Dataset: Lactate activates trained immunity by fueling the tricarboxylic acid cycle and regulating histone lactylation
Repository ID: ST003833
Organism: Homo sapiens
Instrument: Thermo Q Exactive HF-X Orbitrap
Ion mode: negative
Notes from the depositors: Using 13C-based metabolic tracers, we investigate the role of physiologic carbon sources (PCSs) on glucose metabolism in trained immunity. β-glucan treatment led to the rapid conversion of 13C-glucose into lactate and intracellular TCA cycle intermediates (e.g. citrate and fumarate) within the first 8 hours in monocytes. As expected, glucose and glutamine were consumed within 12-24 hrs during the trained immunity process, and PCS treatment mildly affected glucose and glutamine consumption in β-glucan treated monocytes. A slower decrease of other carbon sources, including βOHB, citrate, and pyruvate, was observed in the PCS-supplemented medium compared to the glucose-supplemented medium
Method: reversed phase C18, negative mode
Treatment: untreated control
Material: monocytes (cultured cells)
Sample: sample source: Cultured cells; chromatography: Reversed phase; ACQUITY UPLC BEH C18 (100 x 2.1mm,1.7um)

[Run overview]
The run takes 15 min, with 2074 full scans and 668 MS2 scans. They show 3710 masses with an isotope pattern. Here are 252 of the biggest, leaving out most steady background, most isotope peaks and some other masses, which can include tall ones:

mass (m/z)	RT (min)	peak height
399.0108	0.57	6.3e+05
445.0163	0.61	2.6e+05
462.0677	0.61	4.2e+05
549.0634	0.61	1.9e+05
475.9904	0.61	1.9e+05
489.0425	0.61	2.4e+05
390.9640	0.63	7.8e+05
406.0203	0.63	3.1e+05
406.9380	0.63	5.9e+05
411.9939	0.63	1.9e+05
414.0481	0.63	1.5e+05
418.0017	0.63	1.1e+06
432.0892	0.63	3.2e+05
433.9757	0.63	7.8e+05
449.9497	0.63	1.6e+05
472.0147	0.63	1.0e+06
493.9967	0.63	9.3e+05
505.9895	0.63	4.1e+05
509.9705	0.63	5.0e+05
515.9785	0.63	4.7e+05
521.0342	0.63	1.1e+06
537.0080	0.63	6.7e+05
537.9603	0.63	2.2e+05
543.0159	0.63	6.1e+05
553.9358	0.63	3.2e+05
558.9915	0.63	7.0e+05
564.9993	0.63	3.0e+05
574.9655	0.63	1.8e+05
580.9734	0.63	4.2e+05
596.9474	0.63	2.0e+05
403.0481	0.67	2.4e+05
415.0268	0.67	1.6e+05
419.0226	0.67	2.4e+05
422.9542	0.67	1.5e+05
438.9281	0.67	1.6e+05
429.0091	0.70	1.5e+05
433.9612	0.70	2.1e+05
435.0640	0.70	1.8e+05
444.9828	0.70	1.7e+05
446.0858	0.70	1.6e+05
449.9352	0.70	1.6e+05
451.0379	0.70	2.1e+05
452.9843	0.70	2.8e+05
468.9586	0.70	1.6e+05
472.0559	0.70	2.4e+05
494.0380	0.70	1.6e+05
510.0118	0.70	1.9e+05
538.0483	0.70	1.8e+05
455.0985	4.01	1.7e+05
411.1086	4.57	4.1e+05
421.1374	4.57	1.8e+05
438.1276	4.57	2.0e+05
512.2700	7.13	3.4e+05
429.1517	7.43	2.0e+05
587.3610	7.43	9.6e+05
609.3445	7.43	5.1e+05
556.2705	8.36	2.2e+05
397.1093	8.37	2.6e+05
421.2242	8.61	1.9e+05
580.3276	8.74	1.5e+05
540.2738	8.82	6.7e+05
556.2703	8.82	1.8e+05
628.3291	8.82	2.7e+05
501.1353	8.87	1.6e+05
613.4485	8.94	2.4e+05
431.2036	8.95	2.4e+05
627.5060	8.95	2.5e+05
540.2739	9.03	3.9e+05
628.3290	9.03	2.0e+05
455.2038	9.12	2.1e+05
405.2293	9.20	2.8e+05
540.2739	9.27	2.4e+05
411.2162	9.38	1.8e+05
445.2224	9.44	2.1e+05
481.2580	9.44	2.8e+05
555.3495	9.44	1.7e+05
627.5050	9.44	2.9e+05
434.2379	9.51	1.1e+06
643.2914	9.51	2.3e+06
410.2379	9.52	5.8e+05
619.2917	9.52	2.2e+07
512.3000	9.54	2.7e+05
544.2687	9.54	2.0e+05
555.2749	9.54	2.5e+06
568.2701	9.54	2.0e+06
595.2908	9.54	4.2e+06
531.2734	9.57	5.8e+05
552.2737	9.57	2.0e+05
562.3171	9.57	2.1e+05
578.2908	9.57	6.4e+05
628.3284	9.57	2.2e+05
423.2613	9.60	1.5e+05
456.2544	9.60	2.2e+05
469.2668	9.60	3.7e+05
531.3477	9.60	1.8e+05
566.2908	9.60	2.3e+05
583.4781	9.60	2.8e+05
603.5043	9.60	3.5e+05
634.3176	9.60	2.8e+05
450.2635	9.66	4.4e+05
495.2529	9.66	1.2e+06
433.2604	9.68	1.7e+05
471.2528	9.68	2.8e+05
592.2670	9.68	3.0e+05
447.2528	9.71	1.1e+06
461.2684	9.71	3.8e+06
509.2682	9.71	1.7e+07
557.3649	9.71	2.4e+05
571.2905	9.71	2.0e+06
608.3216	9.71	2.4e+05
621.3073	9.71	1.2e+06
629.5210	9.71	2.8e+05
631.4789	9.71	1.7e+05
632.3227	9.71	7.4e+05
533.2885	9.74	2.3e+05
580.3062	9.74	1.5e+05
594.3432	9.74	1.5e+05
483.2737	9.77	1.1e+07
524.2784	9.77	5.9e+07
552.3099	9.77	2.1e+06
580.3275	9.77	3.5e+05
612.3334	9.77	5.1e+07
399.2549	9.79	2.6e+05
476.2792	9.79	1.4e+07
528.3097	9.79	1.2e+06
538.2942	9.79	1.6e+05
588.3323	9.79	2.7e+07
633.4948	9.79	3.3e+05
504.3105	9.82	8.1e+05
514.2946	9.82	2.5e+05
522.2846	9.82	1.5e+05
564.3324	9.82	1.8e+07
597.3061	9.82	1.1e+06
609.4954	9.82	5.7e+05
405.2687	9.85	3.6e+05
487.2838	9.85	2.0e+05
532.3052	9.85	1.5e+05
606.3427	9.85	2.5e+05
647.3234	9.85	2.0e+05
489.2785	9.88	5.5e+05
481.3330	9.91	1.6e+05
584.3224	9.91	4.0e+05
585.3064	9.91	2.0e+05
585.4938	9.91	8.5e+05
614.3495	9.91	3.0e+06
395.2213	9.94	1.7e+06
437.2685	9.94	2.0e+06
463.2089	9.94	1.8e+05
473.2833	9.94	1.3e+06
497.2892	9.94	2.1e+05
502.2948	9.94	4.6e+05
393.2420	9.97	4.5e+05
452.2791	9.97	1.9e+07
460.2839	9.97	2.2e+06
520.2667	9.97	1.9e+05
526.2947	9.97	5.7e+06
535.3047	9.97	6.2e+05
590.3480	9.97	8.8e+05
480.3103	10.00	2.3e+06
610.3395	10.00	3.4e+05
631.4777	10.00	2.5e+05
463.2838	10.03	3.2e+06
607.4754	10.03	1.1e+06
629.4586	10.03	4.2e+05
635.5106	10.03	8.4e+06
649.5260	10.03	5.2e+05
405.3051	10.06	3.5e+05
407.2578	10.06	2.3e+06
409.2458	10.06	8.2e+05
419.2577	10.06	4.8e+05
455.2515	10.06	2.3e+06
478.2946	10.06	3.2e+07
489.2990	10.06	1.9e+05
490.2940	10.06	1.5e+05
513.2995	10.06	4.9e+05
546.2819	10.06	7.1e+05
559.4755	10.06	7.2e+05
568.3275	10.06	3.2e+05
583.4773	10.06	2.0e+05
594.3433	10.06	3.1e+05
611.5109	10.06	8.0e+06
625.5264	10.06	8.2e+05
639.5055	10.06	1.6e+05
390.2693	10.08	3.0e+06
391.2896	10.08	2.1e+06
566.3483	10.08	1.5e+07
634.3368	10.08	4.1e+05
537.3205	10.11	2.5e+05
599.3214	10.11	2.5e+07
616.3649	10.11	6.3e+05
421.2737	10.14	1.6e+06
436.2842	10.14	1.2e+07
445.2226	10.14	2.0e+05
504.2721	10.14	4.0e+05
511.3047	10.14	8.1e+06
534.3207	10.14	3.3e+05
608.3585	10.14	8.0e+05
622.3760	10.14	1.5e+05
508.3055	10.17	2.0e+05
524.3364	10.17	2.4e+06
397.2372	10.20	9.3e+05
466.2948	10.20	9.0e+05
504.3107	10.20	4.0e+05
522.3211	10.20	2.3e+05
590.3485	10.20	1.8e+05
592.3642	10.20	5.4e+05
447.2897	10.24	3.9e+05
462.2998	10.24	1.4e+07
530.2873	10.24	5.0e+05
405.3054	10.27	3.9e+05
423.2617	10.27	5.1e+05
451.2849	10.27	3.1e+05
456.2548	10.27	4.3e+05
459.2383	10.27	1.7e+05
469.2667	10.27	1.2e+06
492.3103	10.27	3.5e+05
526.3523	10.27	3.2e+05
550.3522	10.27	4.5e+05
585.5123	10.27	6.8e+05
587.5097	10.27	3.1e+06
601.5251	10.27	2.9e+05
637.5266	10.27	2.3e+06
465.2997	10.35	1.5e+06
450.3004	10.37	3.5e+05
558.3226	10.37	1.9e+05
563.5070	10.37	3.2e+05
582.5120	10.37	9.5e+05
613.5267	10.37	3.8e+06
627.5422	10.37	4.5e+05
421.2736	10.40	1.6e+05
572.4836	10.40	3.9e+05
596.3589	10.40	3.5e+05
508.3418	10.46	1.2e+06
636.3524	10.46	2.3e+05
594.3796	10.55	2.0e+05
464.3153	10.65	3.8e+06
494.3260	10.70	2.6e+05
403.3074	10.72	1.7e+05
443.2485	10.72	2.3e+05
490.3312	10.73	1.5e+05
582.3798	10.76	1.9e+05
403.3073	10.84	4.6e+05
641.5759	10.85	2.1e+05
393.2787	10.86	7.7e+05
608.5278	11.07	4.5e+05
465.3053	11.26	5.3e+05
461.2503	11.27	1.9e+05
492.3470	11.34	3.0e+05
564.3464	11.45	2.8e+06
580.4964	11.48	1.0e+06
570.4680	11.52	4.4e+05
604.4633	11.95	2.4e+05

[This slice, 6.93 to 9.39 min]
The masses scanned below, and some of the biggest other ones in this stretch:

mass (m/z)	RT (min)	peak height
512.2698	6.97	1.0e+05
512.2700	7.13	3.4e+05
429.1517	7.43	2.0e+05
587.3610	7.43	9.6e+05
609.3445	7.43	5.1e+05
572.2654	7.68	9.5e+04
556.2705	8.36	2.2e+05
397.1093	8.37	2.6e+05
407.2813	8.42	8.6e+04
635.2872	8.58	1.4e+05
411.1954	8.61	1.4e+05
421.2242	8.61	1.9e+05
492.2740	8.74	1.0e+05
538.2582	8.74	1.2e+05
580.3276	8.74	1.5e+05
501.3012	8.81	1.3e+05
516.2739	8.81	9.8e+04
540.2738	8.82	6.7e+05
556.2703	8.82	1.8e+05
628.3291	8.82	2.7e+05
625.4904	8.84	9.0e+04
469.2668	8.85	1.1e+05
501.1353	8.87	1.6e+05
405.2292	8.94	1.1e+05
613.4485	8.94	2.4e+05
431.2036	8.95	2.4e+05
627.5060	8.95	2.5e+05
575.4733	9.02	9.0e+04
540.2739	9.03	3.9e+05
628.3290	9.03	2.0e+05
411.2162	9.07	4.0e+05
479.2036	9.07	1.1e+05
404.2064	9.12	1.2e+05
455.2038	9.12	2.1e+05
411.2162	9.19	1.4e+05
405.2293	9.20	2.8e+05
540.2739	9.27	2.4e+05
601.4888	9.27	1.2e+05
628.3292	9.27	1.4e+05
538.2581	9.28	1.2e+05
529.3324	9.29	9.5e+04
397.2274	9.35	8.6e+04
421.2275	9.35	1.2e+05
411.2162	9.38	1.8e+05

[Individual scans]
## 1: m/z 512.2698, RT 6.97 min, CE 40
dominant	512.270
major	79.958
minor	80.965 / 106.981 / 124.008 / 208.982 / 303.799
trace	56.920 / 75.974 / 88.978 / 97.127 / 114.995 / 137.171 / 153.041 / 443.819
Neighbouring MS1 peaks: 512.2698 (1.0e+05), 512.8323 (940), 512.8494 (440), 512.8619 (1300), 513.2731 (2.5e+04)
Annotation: C26H42NO7S-; most likely C26H43NO7S as [M-H]-. No structure assigned. Class: Steroids and steroid derivatives.
Candidates for C26H43NO7S [M-H]-, with the chance of each:
- CC(C=CC(=O)NCCS(=O)(=O)O)C1CCC2C3C(O)C(O)C4CC(O)CCC4(C)C3CCC12C 0.09
- CC(CCC(=O)NCCS(=O)(=O)O)C1CCC2C3C(O)C=C4CC(O)CCC4(C)C3CC(O)C12C (in silico) 0.04
- not listed 0.87
Annotated peaks:
- 512.270 = C26H42NO7S- (precursor)
- 153.041 = C4H9O6-
- 124.008 = C2H6NO3S-
- 106.981 = C2H3O3S-
- 80.965 = HO3S-

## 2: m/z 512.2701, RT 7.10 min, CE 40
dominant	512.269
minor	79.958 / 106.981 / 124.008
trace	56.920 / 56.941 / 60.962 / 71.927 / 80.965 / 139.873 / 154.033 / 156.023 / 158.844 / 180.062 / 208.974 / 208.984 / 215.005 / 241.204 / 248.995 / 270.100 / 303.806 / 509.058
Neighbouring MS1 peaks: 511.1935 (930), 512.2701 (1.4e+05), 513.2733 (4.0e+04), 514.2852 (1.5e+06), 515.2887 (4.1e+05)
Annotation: Ion formula probably C26H42NO7S-.
Candidates for C26H43NO7S [M-H]-, with the chance of each:
- 7-oxo-taurodeoxycholate, CC(CCC(=O)NCCS(=O)(=O)O)C1CCC2C3C(=O)CC4CC(O)CCC4(C)C3CC(O)C12C 0.29
- CC(CCC(=O)NCCS(=O)(=O)O)C1CCC2C3C(O)CC4CC(=O)CCC4(C)C3CC(O)C12C 0.13
- CC(C=CC(=O)NCCS(=O)(=O)O)C1CCC2C3C(O)C(O)C4CC(O)CCC4(C)C3CCC12C 0.04
- not listed 0.54
Annotated peaks:
- 512.269 = C26H42NO7S- (precursor)
- 248.995 = C7H7NO7S-•
- 180.062 = C10H12OS-•
- 154.033 = C7H8NOS-
- 124.008 = C2H6NO3S-
- 106.981 = C2H3O3S-
- 80.965 = HO3S-

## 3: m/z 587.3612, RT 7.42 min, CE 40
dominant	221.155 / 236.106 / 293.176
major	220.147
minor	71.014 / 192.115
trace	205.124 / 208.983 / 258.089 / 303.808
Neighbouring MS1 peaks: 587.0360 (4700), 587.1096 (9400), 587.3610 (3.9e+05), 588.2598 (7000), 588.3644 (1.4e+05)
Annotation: Ion formula probably C34H51O8-.
Annotated peaks:
- 293.176 = C17H25O4-
- 236.106 = C13H16O4-•
- 221.155 = C14H21O2-
- 220.147 = C14H20O2-•
- 71.014 = C3H3O2-

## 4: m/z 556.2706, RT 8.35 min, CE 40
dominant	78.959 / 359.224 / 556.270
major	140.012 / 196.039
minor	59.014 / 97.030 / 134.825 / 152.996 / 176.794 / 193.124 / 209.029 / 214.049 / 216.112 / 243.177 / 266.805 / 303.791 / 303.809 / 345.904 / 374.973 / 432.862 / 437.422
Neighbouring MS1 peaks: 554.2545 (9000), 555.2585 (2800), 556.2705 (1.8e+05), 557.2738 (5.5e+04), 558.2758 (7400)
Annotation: Candidate ion formulas, none certain: C27H43NO9P- 0.55. If right, neutral C27H44NO9P, [M-H]-. Assuming C27H43NO9P-: fragments: 359.224 C22H31O4-, 243.177 C17H23O-, 214.049 C5H13NO6P-, 196.039 C5H11NO5P-, 193.124 C12H17O2-, 152.996 C3H6O5P-, 140.012 C2H7NO4P-, 97.030 C5H5O2-, 78.959 O3P-, 59.014 C2H3O2-.

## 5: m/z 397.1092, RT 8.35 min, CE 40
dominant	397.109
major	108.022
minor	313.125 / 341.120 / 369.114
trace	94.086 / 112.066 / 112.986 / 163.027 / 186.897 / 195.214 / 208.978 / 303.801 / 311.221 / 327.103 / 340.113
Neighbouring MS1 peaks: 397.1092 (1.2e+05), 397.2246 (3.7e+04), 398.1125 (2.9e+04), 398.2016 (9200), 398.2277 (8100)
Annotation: C25H17O5-; most likely C25H18O5 as [M-H]-. No structure assigned.
Candidates for C25H18O5 [M-H]-, with the chance of each:
- bis[4-(4-hydroxyphenoxy)phenyl]methanone, O=C(c1ccc(Oc2ccc(O)cc2)cc1)c1ccc(Oc2ccc(O)cc2)cc1 0.25
- not listed 0.75
Annotated peaks:
- 397.109 = C25H17O5- (precursor)
- 369.114 = C24H17O4- loss of CO
- 341.120 = C23H17O3- loss of C2O2
- 327.103 = C22H15O3- loss of C3H2O2
- 313.125 = C22H17O2- loss of C3O3
- 108.022 = C6H4O2-•

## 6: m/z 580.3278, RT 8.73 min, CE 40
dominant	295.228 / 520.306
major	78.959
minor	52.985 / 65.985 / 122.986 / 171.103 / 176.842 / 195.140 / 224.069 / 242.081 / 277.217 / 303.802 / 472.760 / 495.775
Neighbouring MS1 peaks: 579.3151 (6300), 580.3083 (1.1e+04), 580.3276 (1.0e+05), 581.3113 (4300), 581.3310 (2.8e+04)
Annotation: A weak lead: LPC 18:2;O, C26H50NO8P, [M+HCOO]-.
Annotated peaks:
- 520.306 = C25H47NO8P- loss of C2H4O2
- 295.228 = C18H31O3-
- 277.217 = C18H29O2-
- 242.081 = C7H17NO6P-
- 224.069 = C7H15NO5P-
- 195.140 = C12H19O2-
- 171.103 = C9H15O3-
- 122.986 = C2H4O4P-
- 78.959 = O3P-

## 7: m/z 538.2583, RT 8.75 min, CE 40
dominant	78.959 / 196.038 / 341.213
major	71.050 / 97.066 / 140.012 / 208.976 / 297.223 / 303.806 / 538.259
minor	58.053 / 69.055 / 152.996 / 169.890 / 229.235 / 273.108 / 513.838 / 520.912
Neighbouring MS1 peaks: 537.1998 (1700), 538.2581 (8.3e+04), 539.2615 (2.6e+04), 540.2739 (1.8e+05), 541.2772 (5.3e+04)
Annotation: No confident match or formula.

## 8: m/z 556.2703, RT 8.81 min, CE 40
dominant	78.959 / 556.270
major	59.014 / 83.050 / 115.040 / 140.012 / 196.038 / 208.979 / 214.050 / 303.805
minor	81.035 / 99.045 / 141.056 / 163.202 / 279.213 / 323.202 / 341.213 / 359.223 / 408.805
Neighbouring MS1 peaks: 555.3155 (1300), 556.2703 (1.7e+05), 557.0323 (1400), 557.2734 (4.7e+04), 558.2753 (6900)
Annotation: Candidate ion formulas, none certain: C27H43NO9P- 0.79. If right, neutral C27H44NO9P, [M-H]-. Assuming C27H43NO9P-: assigned ions: 359.223 C22H31O4-, 341.213 C22H29O3-, 323.202 C22H27O2-, 279.213 C21H27-, 214.050 C5H13NO6P-, 196.038 C5H11NO5P-, 141.056 C7H9O3-, 140.012 C2H7NO4P-, 115.040 C5H7O3-, 99.045 C5H7O2-, 83.050 C5H7O-, 81.035 C5H5O-, 78.959 O3P-, 59.014 C2H3O2-.

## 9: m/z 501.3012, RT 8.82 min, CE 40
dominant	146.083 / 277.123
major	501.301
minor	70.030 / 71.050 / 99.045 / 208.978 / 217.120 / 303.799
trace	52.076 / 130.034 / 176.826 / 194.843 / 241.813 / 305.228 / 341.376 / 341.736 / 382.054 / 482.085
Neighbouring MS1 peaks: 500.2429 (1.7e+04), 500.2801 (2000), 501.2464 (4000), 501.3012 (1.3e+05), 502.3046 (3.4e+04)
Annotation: Candidate ion formulas, none certain: C25H45N2O6S- 0.81. If right, neutral C25H46N2O6S, [M-H]-. Assuming C25H45N2O6S-: fragment formulas: 277.123 C11H21N2O4S-, 217.120 C9H17N2O4-, 146.083 C6H12NO3-, 130.034 C5H8NOS-, 99.045 C5H7O2-, 71.050 C4H7O-, 70.030 C3H4NO-.

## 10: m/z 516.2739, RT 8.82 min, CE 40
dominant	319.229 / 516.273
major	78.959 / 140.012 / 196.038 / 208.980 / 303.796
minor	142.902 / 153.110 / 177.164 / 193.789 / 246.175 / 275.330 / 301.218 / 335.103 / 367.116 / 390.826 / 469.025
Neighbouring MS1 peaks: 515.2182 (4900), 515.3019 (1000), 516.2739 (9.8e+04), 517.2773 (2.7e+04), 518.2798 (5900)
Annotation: Ion formula probably C25H43NO8P-.
Annotated peaks:
- 516.273 = C25H43NO8P- (precursor)
- 319.229 = C20H31O3-
- 301.218 = C20H29O2-
- 196.038 = C5H11NO5P-
- 140.012 = C2H7NO4P-
- 78.959 = O3P-

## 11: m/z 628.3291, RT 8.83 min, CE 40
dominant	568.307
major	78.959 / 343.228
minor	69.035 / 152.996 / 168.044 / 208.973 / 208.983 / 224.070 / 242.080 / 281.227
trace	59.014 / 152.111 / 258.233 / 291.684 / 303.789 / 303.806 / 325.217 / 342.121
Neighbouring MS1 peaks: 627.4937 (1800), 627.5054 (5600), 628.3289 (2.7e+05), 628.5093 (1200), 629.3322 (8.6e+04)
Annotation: Candidate ion formulas, none certain: C31H51NO10P- 0.39. Neutral losses: C2H4O2 to 568.307.

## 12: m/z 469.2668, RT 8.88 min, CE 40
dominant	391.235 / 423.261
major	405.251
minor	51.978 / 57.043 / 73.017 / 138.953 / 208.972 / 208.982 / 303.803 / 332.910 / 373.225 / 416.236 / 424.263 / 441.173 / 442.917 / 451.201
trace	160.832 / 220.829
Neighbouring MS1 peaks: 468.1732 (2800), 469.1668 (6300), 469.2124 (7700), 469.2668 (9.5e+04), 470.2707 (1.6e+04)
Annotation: Candidate ion formulas, none certain: C21H41O11- 0.81. Assuming C21H41O11-: assigned product ions: 423.261 C20H39O9-, 405.251 C20H37O8-, 391.235 C19H35O8-, 373.225 C19H33O7-. Neutral losses: CH2O2 to 423.261, CH2O2 + H2O to 405.251.

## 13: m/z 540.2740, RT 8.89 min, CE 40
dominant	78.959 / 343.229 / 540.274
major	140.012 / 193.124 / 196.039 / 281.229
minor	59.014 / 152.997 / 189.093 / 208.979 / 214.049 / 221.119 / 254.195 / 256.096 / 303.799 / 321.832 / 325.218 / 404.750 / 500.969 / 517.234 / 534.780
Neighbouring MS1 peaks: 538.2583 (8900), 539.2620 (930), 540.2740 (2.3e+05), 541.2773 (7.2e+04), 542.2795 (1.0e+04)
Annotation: Ion formula C27H43NO8P-; adduct and structure open. Class: Glycerophospholipids.
Annotated peaks:
- 540.274 = C27H43NO8P- (precursor)
- 343.229 = C22H31O3-
- 325.218 = C22H29O2-
- 281.229 = C21H29-
- 256.096 = C8H19NO6P-
- 221.119 = C13H17O3-
- 214.049 = C5H13NO6P-
- 196.039 = C5H11NO5P-
- 193.124 = C12H17O2-
- 189.093 = C12H13O2-
- 152.997 = C3H6O5P-
- 140.012 = C2H7NO4P-
- 78.959 = O3P-
- 59.014 = C2H3O2-

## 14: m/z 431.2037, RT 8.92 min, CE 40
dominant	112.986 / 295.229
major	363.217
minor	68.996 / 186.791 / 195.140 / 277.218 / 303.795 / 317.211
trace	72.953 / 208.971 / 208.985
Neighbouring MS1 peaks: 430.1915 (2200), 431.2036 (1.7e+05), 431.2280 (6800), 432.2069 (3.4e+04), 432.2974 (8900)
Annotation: Probably not a sample metabolite as such: magnesium adduct ion, MgC15H36N2O8Cl-.

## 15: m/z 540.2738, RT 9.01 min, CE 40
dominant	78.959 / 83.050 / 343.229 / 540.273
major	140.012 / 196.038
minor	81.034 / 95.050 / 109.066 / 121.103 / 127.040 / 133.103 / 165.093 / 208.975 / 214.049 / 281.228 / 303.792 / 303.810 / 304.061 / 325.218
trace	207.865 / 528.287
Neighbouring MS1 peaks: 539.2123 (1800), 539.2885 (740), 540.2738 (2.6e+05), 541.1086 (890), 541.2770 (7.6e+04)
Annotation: Ion formula C27H43NO8P-; adduct and structure open. Class: Glycerophospholipids.
Annotated peaks:
- 540.273 = C27H43NO8P- (precursor)
- 343.229 = C22H31O3-
- 325.218 = C22H29O2-
- 304.061 = C11H15NO7P-
- 281.228 = C21H29-
- 214.049 = C5H13NO6P-
- 196.038 = C5H11NO5P-
- 165.093 = C10H13O2-
- 140.012 = C2H7NO4P-
- 133.103 = C10H13-
- 127.040 = C6H7O3-
- 121.103 = C9H13-
- 109.066 = C7H9O-
- 95.050 = C6H7O-
- 83.050 = C5H7O-
- 81.034 = C5H5O-
- 78.959 = O3P-

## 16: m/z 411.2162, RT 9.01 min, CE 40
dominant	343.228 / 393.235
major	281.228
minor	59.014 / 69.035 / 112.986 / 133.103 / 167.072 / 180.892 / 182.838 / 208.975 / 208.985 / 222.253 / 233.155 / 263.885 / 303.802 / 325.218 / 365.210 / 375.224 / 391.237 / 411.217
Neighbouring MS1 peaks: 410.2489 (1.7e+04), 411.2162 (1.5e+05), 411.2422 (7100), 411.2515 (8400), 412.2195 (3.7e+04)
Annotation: Ion formula C23H32NaO5-; adduct and structure open. This ion alone may not settle the call.
Annotated peaks:
- 411.217 = C23H32NaO5- (precursor)
- 365.210 = C22H30NaO3- loss of CH2O2
- 343.228 = C22H31O3- loss of CHNaO2
- 325.218 = C22H29O2- loss of CH3NaO3
- 281.228 = C21H29-
- 233.155 = C15H21O2-
- 167.072 = C9H11O3-
- 133.103 = C10H13-
- 112.986 = C2H2NaO4-
- 69.035 = C4H5O-
- 59.014 = C2H3O2-

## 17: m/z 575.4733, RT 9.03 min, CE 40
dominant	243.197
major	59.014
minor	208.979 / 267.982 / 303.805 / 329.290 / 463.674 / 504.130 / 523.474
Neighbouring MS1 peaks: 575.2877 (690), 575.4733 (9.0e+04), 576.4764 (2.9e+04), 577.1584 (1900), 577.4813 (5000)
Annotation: Candidate ion formulas, none certain: C33H67O5S- 0.09.

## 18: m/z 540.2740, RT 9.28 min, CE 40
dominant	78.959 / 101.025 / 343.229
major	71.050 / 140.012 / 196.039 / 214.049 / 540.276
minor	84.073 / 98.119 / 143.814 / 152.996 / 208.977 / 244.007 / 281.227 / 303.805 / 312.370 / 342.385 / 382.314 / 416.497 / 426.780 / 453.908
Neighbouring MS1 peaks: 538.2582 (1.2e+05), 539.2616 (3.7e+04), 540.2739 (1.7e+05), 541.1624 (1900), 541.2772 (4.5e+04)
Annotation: Ion formula C27H43NO8P-; adduct and structure open. Class: Glycerophospholipids.
Annotated peaks:
- 540.276 = C27H43NO8P- (precursor)
- 382.314 = C26H40NO-
- 343.229 = C22H31O3-
- 281.227 = C21H29-
- 214.049 = C5H13NO6P-
- 196.039 = C5H11NO5P-
- 152.996 = C3H6O5P-
- 140.012 = C2H7NO4P-
- 101.025 = C4H5O3-
- 78.959 = O3P-
- 71.050 = C4H7O-

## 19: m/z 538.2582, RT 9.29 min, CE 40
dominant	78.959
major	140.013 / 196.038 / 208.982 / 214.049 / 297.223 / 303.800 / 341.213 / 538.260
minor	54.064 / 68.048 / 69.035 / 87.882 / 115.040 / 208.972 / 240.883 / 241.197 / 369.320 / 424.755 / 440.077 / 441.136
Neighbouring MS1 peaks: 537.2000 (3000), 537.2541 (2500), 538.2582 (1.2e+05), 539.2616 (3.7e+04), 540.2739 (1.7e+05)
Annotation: Not annotated.

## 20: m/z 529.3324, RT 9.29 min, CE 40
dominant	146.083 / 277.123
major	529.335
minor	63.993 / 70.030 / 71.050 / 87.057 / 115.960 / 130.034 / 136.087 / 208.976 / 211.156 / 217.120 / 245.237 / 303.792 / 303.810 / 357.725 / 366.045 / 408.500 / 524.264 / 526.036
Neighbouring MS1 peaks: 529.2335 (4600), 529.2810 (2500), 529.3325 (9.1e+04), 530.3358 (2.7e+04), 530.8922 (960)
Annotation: Unknown.

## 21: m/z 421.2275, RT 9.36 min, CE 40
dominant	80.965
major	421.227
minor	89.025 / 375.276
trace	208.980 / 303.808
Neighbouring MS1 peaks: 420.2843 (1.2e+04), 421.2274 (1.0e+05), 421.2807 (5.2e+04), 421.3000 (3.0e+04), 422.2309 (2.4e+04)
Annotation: Tentatively Docusate, CCCCC(CC)COC(=O)CC(C(=O)OCC(CC)CCCC)S(=O)(=O)O (C20H38O7S, [M-H]-). Class: Fatty Acyls.
Candidates for C20H38O7S [M-H]-, with the chance of each:
- Docusate, CCCCC(CC)COC(=O)CC(C(=O)OCC(CC)CCCC)S(=O)(=O)O 0.56
- 1,4-dioctoxy-1,4-dioxobutane-2-sulfonic acid, CCCCCCCCOC(=O)CC(C(=O)OCCCCCCCC)S(=O)(=O)O 0.11
- 1,4-di(octan-3-yloxy)-1,4-dioxobutane-2-sulfonic acid, CCCCCC(CC)OC(=O)CC(C(=O)OC(CC)CCCCC)S(=O)(=O)O 0.03
- not listed 0.30
Annotated peaks:
- 421.227 = C20H37O7S- (precursor)
- 89.025 = C3H5O3-
- 80.965 = HO3S-

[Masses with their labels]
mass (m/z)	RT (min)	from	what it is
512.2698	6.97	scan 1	probably C26H43NO7S [M-H]-
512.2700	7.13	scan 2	tentatively C26H42NO7S-
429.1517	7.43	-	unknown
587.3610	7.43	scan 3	tentatively C34H51O8-
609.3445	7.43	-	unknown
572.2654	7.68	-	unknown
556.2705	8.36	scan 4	unknown
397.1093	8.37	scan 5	probably C25H18O5 [M-H]-
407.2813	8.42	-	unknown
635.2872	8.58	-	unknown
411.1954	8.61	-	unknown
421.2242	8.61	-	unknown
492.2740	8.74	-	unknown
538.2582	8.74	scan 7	unknown
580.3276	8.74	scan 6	tentatively LPC 18:2;O, C26H50NO8P [M+HCOO]-
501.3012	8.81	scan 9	unknown
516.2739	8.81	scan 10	tentatively C25H43NO8P-
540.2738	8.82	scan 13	C27H43NO8P-
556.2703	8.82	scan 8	unknown
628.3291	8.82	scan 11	unknown
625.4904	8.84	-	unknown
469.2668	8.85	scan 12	unknown
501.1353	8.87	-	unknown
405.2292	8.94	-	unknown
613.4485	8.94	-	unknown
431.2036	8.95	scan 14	probably a magnesium adduct ion
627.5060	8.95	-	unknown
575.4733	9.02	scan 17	unknown
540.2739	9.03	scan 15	C27H43NO8P-
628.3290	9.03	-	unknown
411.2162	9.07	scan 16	probably C23H32NaO5-
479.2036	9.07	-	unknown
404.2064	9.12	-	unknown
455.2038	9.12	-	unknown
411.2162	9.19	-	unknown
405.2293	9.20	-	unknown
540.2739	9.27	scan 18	C27H43NO8P-
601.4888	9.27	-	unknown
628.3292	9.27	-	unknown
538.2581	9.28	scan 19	unknown
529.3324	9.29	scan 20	unknown
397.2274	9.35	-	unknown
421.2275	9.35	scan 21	tentatively Docusate, C20H38O7S [M-H]-, usually a lab contaminant
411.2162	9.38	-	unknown